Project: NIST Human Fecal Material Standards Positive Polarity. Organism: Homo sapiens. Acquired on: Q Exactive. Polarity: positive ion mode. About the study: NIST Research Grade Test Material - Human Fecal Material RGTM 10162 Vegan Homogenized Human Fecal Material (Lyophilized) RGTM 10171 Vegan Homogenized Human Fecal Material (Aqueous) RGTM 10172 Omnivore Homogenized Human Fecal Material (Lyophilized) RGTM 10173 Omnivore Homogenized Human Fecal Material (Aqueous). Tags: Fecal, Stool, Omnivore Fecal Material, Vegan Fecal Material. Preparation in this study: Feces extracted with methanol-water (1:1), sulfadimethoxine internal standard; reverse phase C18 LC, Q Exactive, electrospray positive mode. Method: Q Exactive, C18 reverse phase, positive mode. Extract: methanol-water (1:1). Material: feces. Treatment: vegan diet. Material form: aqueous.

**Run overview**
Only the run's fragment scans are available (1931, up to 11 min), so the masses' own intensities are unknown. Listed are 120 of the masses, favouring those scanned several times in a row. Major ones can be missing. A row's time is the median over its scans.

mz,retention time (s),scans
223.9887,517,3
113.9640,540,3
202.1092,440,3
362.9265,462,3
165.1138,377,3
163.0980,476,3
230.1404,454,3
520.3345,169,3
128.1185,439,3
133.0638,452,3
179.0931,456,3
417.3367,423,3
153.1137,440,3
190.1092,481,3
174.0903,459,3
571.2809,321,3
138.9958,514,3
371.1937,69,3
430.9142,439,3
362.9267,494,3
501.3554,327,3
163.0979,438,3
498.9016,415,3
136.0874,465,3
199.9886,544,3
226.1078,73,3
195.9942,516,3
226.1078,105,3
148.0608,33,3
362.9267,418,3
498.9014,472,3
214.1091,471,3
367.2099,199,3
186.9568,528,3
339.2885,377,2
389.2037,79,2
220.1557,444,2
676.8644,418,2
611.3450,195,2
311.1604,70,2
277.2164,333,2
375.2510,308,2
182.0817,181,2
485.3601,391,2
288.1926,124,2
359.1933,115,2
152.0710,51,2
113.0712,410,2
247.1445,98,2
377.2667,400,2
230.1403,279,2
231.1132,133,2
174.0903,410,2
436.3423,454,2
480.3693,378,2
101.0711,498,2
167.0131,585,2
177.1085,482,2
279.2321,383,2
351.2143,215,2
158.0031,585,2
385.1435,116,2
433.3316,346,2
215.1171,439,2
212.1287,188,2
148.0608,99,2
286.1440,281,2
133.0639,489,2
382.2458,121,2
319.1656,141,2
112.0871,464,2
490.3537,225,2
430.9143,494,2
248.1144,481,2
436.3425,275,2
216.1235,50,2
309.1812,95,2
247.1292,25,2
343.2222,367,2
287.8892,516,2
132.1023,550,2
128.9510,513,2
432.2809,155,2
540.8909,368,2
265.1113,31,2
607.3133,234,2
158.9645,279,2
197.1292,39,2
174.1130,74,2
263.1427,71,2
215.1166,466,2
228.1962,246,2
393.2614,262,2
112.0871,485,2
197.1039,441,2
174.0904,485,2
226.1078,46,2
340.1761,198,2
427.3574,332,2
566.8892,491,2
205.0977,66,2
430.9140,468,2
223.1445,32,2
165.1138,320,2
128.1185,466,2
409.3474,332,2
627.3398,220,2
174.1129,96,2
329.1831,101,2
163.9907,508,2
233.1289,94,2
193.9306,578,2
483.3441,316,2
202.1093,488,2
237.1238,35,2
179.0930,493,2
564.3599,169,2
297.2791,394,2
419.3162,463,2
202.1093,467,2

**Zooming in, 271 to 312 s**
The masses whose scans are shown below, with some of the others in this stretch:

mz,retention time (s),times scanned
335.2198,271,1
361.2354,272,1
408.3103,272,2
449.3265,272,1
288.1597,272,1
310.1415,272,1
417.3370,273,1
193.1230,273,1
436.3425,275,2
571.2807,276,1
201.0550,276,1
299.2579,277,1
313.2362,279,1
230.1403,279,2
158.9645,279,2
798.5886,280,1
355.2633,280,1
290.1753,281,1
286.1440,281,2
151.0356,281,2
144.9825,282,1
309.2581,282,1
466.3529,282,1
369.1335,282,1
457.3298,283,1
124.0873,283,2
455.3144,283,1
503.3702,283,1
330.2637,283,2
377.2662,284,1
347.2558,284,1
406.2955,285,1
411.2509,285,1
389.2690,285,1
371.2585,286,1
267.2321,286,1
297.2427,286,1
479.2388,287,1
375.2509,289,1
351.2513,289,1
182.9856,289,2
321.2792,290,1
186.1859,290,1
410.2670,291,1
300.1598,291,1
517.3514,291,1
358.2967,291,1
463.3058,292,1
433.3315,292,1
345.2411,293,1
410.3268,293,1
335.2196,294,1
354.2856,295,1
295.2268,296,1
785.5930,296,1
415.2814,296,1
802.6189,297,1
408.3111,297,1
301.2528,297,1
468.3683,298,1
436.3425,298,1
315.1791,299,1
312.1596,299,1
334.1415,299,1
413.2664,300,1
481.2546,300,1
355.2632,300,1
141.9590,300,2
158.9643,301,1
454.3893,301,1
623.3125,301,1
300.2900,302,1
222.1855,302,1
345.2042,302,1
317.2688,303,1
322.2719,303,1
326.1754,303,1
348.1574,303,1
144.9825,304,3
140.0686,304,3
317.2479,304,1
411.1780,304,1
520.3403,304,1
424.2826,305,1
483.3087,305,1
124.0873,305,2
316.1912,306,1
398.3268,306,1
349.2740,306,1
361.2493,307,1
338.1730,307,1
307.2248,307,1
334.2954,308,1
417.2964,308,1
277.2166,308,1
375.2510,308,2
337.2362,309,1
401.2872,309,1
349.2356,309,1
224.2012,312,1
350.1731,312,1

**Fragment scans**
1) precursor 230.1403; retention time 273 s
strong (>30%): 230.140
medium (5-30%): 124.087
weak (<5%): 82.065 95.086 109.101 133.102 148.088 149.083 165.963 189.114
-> The ion is C12H16N5+. Estimated probability 0.99.

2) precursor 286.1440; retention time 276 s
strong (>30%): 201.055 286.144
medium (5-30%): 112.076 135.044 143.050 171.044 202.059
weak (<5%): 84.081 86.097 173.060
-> [M+H]+, C17H19NO3, O=C(C=CC=Cc1ccc2c(c1)OCO2)N1CCCCC1, Piperine [level 2]

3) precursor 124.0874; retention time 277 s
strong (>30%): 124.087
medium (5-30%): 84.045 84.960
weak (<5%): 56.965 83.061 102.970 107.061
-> Tentative composition C6H10N3+. This spectrum alone may not be enough to confirm it.

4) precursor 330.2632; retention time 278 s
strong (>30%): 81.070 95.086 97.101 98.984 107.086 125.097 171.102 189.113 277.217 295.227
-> Likely formula C18H32O4 ([M+NH4]+, ion C18H36NO4+). Estimated probability 0.97.

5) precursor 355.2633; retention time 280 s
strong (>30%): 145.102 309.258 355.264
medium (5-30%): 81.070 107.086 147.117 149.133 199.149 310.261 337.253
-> The ion is C24H35O2+. May be an in-source fragment. Estimated probability 1.00.

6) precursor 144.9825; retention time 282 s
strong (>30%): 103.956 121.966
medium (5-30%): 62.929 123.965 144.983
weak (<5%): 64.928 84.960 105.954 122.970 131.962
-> Likely inorganic or metal-containing ion. Estimated probability 0.80.

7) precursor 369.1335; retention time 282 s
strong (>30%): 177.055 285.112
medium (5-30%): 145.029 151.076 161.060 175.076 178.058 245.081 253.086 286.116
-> Diagnostic: 177.055 feruloyl acylium. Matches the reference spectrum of curcumin. Formula C21H20O6, ion [M+H]+, structure COc1cc(C=CC(=O)CC(=O)C=Cc2ccc(O)c(OC)c2)ccc1O. Ambiguous: COc1cc(C=CC(=O)C=C(O)C=Cc2ccc(O)c(OC)c2)ccc1O fits too.

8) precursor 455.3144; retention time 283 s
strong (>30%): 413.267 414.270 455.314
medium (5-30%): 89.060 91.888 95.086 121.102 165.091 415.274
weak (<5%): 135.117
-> Tentative composition C27H44NaO4+. Estimated probability 0.58.
Chance of each structure for C27H44O4 [M+Na]+:
Cc1c(C)c2c(c(C)c1O)CCC(C)(CCCC(C)CCCC(C)CCCC(=O)O)O2 0.32
CC(C)OC(=O)CCC(C)C1CCC2C3CCC4CC(=O)CCC4(C)C3CC(O)C12C 0.04
none of these 0.64

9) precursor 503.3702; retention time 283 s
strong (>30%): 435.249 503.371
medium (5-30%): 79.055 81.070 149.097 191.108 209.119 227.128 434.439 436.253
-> By mass alone: 81.070 C6H9+, 79.055 C6H7+.

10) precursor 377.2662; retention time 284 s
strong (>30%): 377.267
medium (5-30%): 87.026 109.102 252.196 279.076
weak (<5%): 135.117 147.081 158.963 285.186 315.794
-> Tentative composition C21H38NaO4+. This scan alone may not settle the call.

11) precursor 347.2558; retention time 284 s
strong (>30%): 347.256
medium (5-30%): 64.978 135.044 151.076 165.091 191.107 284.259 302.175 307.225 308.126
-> Unknown.

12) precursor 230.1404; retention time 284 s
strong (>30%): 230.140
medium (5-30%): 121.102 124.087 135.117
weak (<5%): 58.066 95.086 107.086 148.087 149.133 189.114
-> Assigned product ions: 124.087 C6H10N3+, 121.102 C9H13+. Tentative composition C12H16N5+. Estimated probability 0.88.

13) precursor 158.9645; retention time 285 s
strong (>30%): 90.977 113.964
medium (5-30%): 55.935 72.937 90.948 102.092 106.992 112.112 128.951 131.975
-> Likely salt cluster ion. Estimated probability 0.80.

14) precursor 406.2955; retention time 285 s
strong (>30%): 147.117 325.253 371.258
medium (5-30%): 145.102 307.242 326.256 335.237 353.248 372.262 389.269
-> The ion is C24H40NO4+. Estimated probability 1.00.

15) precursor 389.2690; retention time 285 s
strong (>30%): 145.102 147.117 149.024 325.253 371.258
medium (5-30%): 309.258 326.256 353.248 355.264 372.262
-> The ion is C24H37O4+. Estimated probability 1.00.

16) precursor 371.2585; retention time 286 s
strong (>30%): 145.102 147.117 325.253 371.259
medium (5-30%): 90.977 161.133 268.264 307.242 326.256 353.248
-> The ion is C24H35O3+. Estimated probability 1.00. Likely class: Steroids and steroid derivatives.

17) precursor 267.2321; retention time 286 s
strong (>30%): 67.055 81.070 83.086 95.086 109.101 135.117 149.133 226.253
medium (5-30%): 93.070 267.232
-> The ion is C17H31O2+. Estimated probability 1.00.

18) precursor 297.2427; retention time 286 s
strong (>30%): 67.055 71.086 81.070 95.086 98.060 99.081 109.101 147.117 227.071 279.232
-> The ion is C18H33O3+. Estimated probability 1.00.

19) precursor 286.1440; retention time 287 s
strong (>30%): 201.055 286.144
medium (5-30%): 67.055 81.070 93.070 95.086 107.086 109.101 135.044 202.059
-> Level 3: C17H19NO3 | [M+H]+ | Piperine or isomer | O=C(C=CC=Cc1ccc2c(c1)OCO2)N1CCCCC1

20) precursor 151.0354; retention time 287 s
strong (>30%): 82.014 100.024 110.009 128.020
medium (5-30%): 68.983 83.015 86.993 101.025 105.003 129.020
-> Likely magnesium adduct ion: MgC5H7N2O2+. Estimated probability 0.79.

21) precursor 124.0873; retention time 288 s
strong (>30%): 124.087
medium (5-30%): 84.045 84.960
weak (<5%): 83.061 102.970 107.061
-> Fragments: 107.061 C6H7N2+, 83.061 C4H7N2+. Tentative composition C6H10N3+.

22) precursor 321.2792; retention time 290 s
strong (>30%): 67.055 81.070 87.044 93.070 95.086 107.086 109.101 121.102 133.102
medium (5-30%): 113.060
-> The ion is C21H37O2+. Estimated probability 1.00.

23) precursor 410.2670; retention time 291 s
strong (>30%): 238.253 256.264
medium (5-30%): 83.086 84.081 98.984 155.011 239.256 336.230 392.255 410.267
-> Lipid LPE O-14:1 (C19H40NO6P, [M+H]+); chains and positions are not fixed. Estimated probability 0.91.

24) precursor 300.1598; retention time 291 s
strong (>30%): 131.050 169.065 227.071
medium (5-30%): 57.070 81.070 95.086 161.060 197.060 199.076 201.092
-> Fragments: 227.071 C14H11O3+, 199.076 C13H11O2+, 197.060 C13H9O2+, 169.065 C12H9O+, 131.050 C9H7O+, 57.070 C4H9+. The ion is C18H22NO3+. Estimated probability 1.00.

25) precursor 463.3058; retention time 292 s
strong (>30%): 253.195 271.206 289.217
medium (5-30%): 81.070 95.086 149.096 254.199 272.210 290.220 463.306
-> Fragments: 289.217 C19H29O2+, 271.206 C19H27O+, 253.195 C19H25+, 149.096 C10H13O+, 95.086 C7H11+, 81.070 C6H9+. Likely formula C27H42O6 ([M+H]+, ion C27H43O6+). Estimated probability 0.92.

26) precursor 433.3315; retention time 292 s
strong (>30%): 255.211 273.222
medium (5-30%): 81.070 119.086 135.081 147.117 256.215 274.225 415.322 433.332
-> The ion is C27H45O4+. Estimated probability 1.00.

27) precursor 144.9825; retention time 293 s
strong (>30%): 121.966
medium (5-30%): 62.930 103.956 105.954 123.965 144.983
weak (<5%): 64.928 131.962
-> Likely inorganic or metal-containing ion. Estimated probability 0.80.

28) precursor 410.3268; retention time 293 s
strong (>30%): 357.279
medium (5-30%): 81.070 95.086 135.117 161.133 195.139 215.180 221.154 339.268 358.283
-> C24H40O4, seen as [M+NH4]+. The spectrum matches Deoxycholic acid, CC(CCC(=O)O)C1CCC2C3CCC4CC(O)CCC4(C)C3CC(O)C12C (MSI level 2). The isomer ChenoDeoxyCholic acid (CC(CCC(=O)O)C1CCC2C3C(O)CC4CC(O)CCC4(C)C3CCC12C) fits about as well.

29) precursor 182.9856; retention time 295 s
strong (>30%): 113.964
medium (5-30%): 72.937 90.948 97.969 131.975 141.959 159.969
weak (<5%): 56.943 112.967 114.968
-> Likely inorganic or metal-containing ion. Estimated probability 0.80.

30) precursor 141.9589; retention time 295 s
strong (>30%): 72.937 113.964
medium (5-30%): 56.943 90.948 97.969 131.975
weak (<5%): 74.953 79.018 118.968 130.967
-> Likely inorganic or metal-containing ion. Estimated probability 0.80.

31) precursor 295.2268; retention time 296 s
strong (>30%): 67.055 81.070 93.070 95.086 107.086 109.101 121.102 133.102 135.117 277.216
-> Assigned ions: 277.216 C18H29O2+, 95.086 C7H11+, 81.070 C6H9+. The ion is C18H31O3+. Estimated probability 1.00.

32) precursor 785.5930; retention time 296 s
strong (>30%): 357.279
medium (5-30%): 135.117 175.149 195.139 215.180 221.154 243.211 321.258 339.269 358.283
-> Elutes with scan 28, and the two masses fit one molecule, C24H40O4, as [M+NH4]+ there and [2M+H]+ here. So this ion is probably C48H81O8+.

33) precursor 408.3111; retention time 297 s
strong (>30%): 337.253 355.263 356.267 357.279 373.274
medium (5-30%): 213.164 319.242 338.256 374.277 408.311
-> Assigned product ions: 373.274 C24H37O3+, 355.263 C24H35O2+, 337.253 C24H33O+, 319.242 C24H31+. Tentatively 7alpha-hydroxy-3-oxo-5beta-cholan-24-oate, CC(CCC(=O)O)C1CCC2C3C(O)CC4CC(=O)CCC4(C)C3CCC12C or a related isomer (C24H38O4, [M+NH4]+). Estimated probability 0.69. Likely class: Steroids and steroid derivatives.
Chance of each structure for C24H38O4 [M+NH4]+:
7alpha-hydroxy-3-oxo-5beta-cholan-24-oate, CC(CCC(=O)O)C1CCC2C3C(O)CC4CC(=O)CCC4(C)C3CCC12C 0.42
12alpha-hydroxy-3-oxo-5beta-cholan-24-oate, CC(CCC(=O)O)C1CCC2C3CCC4CC(=O)CCC4(C)C3CC(O)C12C 0.24
3beta-Hydroxy-11-oxo-5beta-cholan-24-oic Acid, CC(CCC(=O)O)C1CCC2C3CCC4CC(O)CCC4(C)C3C(=O)CC12C 0.06
CC(CCC(=O)O)C1CCC2C3CC(=O)C4CC(O)CCC4(C)C3CCC12C 0.05
none of these 0.23

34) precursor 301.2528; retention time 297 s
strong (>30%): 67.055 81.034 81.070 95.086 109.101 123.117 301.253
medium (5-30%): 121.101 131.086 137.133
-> The ion is C21H33O+. Estimated probability 0.99.

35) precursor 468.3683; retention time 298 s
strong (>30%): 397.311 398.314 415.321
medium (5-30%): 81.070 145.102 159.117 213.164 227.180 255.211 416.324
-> Level 2: trihydroxycholestanoic acid | C27H46O5 | [M+NH4]+ | CC(CCCC(C)C1CCC2C3C(O)CC4CC(O)CCC4(C)C3CC(O)C12C)C(=O)O

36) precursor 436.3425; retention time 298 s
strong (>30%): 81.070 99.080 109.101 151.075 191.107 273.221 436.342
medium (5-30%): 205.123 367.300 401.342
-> Likely formula C26H42O4 ([M+NH4]+, ion C26H46NO4+). Estimated probability 0.70.

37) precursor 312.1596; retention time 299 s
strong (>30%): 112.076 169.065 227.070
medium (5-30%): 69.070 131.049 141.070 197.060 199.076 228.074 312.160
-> Peaks explained: 227.070 C14H11O3+, 199.076 C13H11O2+, 197.060 C13H9O2+, 169.065 C12H9O+, 141.070 C11H9+, 112.076 C6H10NO+. The ion is C19H22NO3+. Estimated probability 1.00.

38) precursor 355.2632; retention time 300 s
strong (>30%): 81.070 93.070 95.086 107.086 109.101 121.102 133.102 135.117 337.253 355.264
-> Appears at about the same time as scan 33, and together they fit one molecule, C24H38O4, as [M+NH4]+ there and [M+H-2H2O]+ here. So this ion is probably C24H35O2+.

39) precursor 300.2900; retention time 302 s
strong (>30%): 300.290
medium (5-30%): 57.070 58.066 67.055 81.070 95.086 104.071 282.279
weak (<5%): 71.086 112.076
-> The ion is C18H38NO2+. Estimated probability 1.00.

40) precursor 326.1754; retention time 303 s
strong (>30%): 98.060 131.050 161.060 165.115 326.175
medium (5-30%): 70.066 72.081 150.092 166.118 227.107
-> The ion is C20H24NO3+. Estimated probability 1.00.

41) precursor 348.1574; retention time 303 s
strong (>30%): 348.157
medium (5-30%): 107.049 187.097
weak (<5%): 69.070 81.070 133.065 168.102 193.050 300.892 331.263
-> [M+Na]+ of C20H23NO3; best candidate, uncertain: O=C(C=CC=CCCC=Cc1ccc2c(c1)OCO2)N1CCCC1. Estimated probability 0.68.
Chance of each structure for C20H23NO3 [M+Na]+:
O=C(C=CC=CCCC=Cc1ccc2c(c1)OCO2)N1CCCC1 0.68
none of these 0.32

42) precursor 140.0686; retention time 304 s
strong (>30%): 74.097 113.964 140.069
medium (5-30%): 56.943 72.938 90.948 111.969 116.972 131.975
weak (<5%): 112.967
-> Likely inorganic or metal-containing ion. This scan alone may not settle the call. Estimated probability 0.78.

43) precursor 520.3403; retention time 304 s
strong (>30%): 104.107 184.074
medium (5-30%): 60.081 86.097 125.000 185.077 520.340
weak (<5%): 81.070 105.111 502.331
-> Fragments are those of a lysophosphatidylcholine. Mass fits LPC 18:2, C26H50NO7P, as [M+H]+. The chain is known only by its carbons and double bonds.

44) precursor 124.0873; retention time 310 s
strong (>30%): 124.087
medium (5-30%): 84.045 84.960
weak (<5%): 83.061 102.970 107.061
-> Tentative composition C6H10N3+.

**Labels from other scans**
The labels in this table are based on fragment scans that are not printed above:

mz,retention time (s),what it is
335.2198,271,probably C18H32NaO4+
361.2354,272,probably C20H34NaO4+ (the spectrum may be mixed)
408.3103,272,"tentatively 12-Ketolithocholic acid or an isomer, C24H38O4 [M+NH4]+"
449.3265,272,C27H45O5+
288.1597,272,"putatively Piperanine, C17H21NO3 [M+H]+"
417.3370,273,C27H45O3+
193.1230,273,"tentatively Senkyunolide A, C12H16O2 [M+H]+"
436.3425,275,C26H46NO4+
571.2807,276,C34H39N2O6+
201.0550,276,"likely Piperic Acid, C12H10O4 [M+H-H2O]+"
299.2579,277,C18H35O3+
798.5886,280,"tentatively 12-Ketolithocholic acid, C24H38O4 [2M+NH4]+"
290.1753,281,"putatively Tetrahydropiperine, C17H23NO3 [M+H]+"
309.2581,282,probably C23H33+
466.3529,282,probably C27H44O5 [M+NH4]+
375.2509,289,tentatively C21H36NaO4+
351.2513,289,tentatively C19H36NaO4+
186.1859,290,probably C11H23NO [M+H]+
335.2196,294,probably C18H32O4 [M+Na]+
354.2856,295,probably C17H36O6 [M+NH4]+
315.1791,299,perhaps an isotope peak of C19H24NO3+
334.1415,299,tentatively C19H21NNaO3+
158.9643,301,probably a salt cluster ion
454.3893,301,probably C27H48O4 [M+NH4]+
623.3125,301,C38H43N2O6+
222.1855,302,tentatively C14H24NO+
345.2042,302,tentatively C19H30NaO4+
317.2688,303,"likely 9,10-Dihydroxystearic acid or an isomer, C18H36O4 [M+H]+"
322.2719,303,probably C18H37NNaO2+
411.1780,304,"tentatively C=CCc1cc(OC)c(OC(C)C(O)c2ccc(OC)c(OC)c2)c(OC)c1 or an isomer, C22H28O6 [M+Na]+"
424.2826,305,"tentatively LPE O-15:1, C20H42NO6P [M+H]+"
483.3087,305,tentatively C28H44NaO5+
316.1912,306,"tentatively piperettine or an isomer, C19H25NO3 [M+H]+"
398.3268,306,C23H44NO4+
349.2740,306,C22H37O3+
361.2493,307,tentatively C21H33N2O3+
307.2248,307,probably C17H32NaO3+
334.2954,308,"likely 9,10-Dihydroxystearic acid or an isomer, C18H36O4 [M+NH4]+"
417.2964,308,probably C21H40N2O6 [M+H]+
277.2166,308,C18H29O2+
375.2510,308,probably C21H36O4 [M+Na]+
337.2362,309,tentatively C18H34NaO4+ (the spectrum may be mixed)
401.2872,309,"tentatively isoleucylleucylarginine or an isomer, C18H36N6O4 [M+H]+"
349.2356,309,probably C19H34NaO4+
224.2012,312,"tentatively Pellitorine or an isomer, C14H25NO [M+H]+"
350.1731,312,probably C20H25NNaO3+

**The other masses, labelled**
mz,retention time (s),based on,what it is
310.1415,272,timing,probably [M+Na]+ of the molecule that gives 288.1597 (putatively Piperanine)
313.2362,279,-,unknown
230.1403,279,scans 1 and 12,C12H16N5+
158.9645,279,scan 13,probably a salt cluster ion
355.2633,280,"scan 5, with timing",probably [M+H-2H2O]+ of the molecule that gives 798.5886 (tentatively 12-Ketolithocholic acid)
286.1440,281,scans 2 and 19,"putatively Piperine, C17H19NO3 [M+H]+"
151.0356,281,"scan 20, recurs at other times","probably a magnesium adduct ion (perhaps background, or a peak's tail)"
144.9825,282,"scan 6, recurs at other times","probably an inorganic or metal-containing ion (perhaps background, or a peak's tail)"
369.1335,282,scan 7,"putatively curcumin or an isomer, C21H20O6 [M+H]+"
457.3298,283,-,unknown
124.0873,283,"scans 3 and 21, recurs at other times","tentatively C6H10N3+ (perhaps background, or a peak's tail)"
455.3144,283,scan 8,tentatively C27H44NaO4+
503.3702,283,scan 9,unknown
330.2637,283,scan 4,probably C18H32O4 [M+NH4]+
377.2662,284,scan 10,tentatively C21H38NaO4+
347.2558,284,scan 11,unknown
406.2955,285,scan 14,C24H40NO4+
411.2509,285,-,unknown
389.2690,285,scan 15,C24H37O4+
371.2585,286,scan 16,C24H35O3+
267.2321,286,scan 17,C17H31O2+
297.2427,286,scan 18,C18H33O3+
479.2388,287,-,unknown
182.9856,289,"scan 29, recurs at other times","probably an inorganic or metal-containing ion (perhaps background, or a peak's tail)"
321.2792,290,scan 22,C21H37O2+
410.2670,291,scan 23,"LPE O-14:1, C19H40NO6P [M+H]+"
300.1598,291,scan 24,C18H22NO3+
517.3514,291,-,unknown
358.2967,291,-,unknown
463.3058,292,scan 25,probably C27H42O6 [M+H]+
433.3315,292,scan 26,C27H45O4+
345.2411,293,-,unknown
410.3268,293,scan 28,"putatively Deoxycholic acid or an isomer, C24H40O4 [M+NH4]+"
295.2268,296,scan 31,C18H31O3+
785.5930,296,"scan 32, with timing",probably [2M+H]+ of the molecule that gives 410.3268 (putatively Deoxycholic acid or an isomer)
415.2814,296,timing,probably [M+Na]+ of the molecule that gives 410.3268 (putatively Deoxycholic acid or an isomer)
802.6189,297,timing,probably [2M+NH4]+ of the molecule that gives 410.3268 (putatively Deoxycholic acid or an isomer)
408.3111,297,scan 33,"tentatively 7alpha-hydroxy-3-oxo-5beta-cholan-24-oate or an isomer, C24H38O4 [M+NH4]+"
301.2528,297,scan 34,C21H33O+
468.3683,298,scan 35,"putatively trihydroxycholestanoic acid, C27H46O5 [M+NH4]+"
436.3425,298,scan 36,probably C26H42O4 [M+NH4]+
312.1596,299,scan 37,C19H22NO3+
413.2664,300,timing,probably [M+Na]+ of the molecule that gives 408.3111 (tentatively 7alpha-hydroxy-3-oxo-5beta-cholan-24-oate or an isomer)
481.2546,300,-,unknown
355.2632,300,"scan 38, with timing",probably [M+H-2H2O]+ of the molecule that gives 408.3111 (tentatively 7alpha-hydroxy-3-oxo-5beta-cholan-24-oate or an isomer)
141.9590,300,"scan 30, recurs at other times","probably an inorganic or metal-containing ion (perhaps background, or a peak's tail)"
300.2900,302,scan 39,C18H38NO2+
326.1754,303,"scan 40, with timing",probably [M+H]+ of the molecule that gives 348.1574 (tentatively O=C(C=CC=CCCC=Cc1ccc2c(c1)OCO2)N1CCCC1)
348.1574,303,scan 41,"tentatively O=C(C=CC=CCCC=Cc1ccc2c(c1)OCO2)N1CCCC1, C20H23NO3 [M+Na]+"
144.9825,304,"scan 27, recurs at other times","probably an inorganic or metal-containing ion (perhaps background, or a peak's tail)"
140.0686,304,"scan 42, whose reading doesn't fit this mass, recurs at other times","unknown (perhaps background, or a peak's tail)"
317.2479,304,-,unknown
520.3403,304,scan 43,"LPC 18:2, C26H50NO7P [M+H]+"
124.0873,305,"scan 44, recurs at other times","tentatively C6H10N3+ (perhaps background, or a peak's tail)"
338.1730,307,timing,probably [M+Na]+ of the molecule that gives 316.1912 (tentatively piperettine or an isomer)

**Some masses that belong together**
- At 272 s, 2 masses probably come from one molecule, putatively Piperanine (C17H21NO3): 288.1597 [M+H]+ and 310.1415 [M+Na]+.
- At 280 s, 2 masses probably come from one molecule, tentatively 12-Ketolithocholic acid (C24H38O4): 798.5886 [2M+NH4]+ and 355.2633 [M+H-2H2O]+.
- At 293 s, 4 masses probably come from one molecule, putatively Deoxycholic acid or an isomer (C24H40O4): 410.3268 [M+NH4]+, 415.2814 [M+Na]+, 785.5930 [2M+H]+ and 802.6189 [2M+NH4]+.
- At 297 s, 3 masses probably come from one molecule, tentatively 7alpha-hydroxy-3-oxo-5beta-cholan-24-oate or an isomer (C24H38O4): 408.3111 [M+NH4]+, 413.2664 [M+Na]+ and 355.2632 [M+H-2H2O]+.
- At 303 s, 2 masses probably come from one molecule, tentatively O=C(C=CC=CCCC=Cc1ccc2c(c1)OCO2)N1CCCC1 (C20H23NO3): 348.1574 [M+Na]+ and 326.1754 [M+H]+.
- At 306 s, 2 masses probably come from one molecule, tentatively piperettine or an isomer (C19H25NO3): 316.1912 [M+H]+ and 338.1730 [M+Na]+.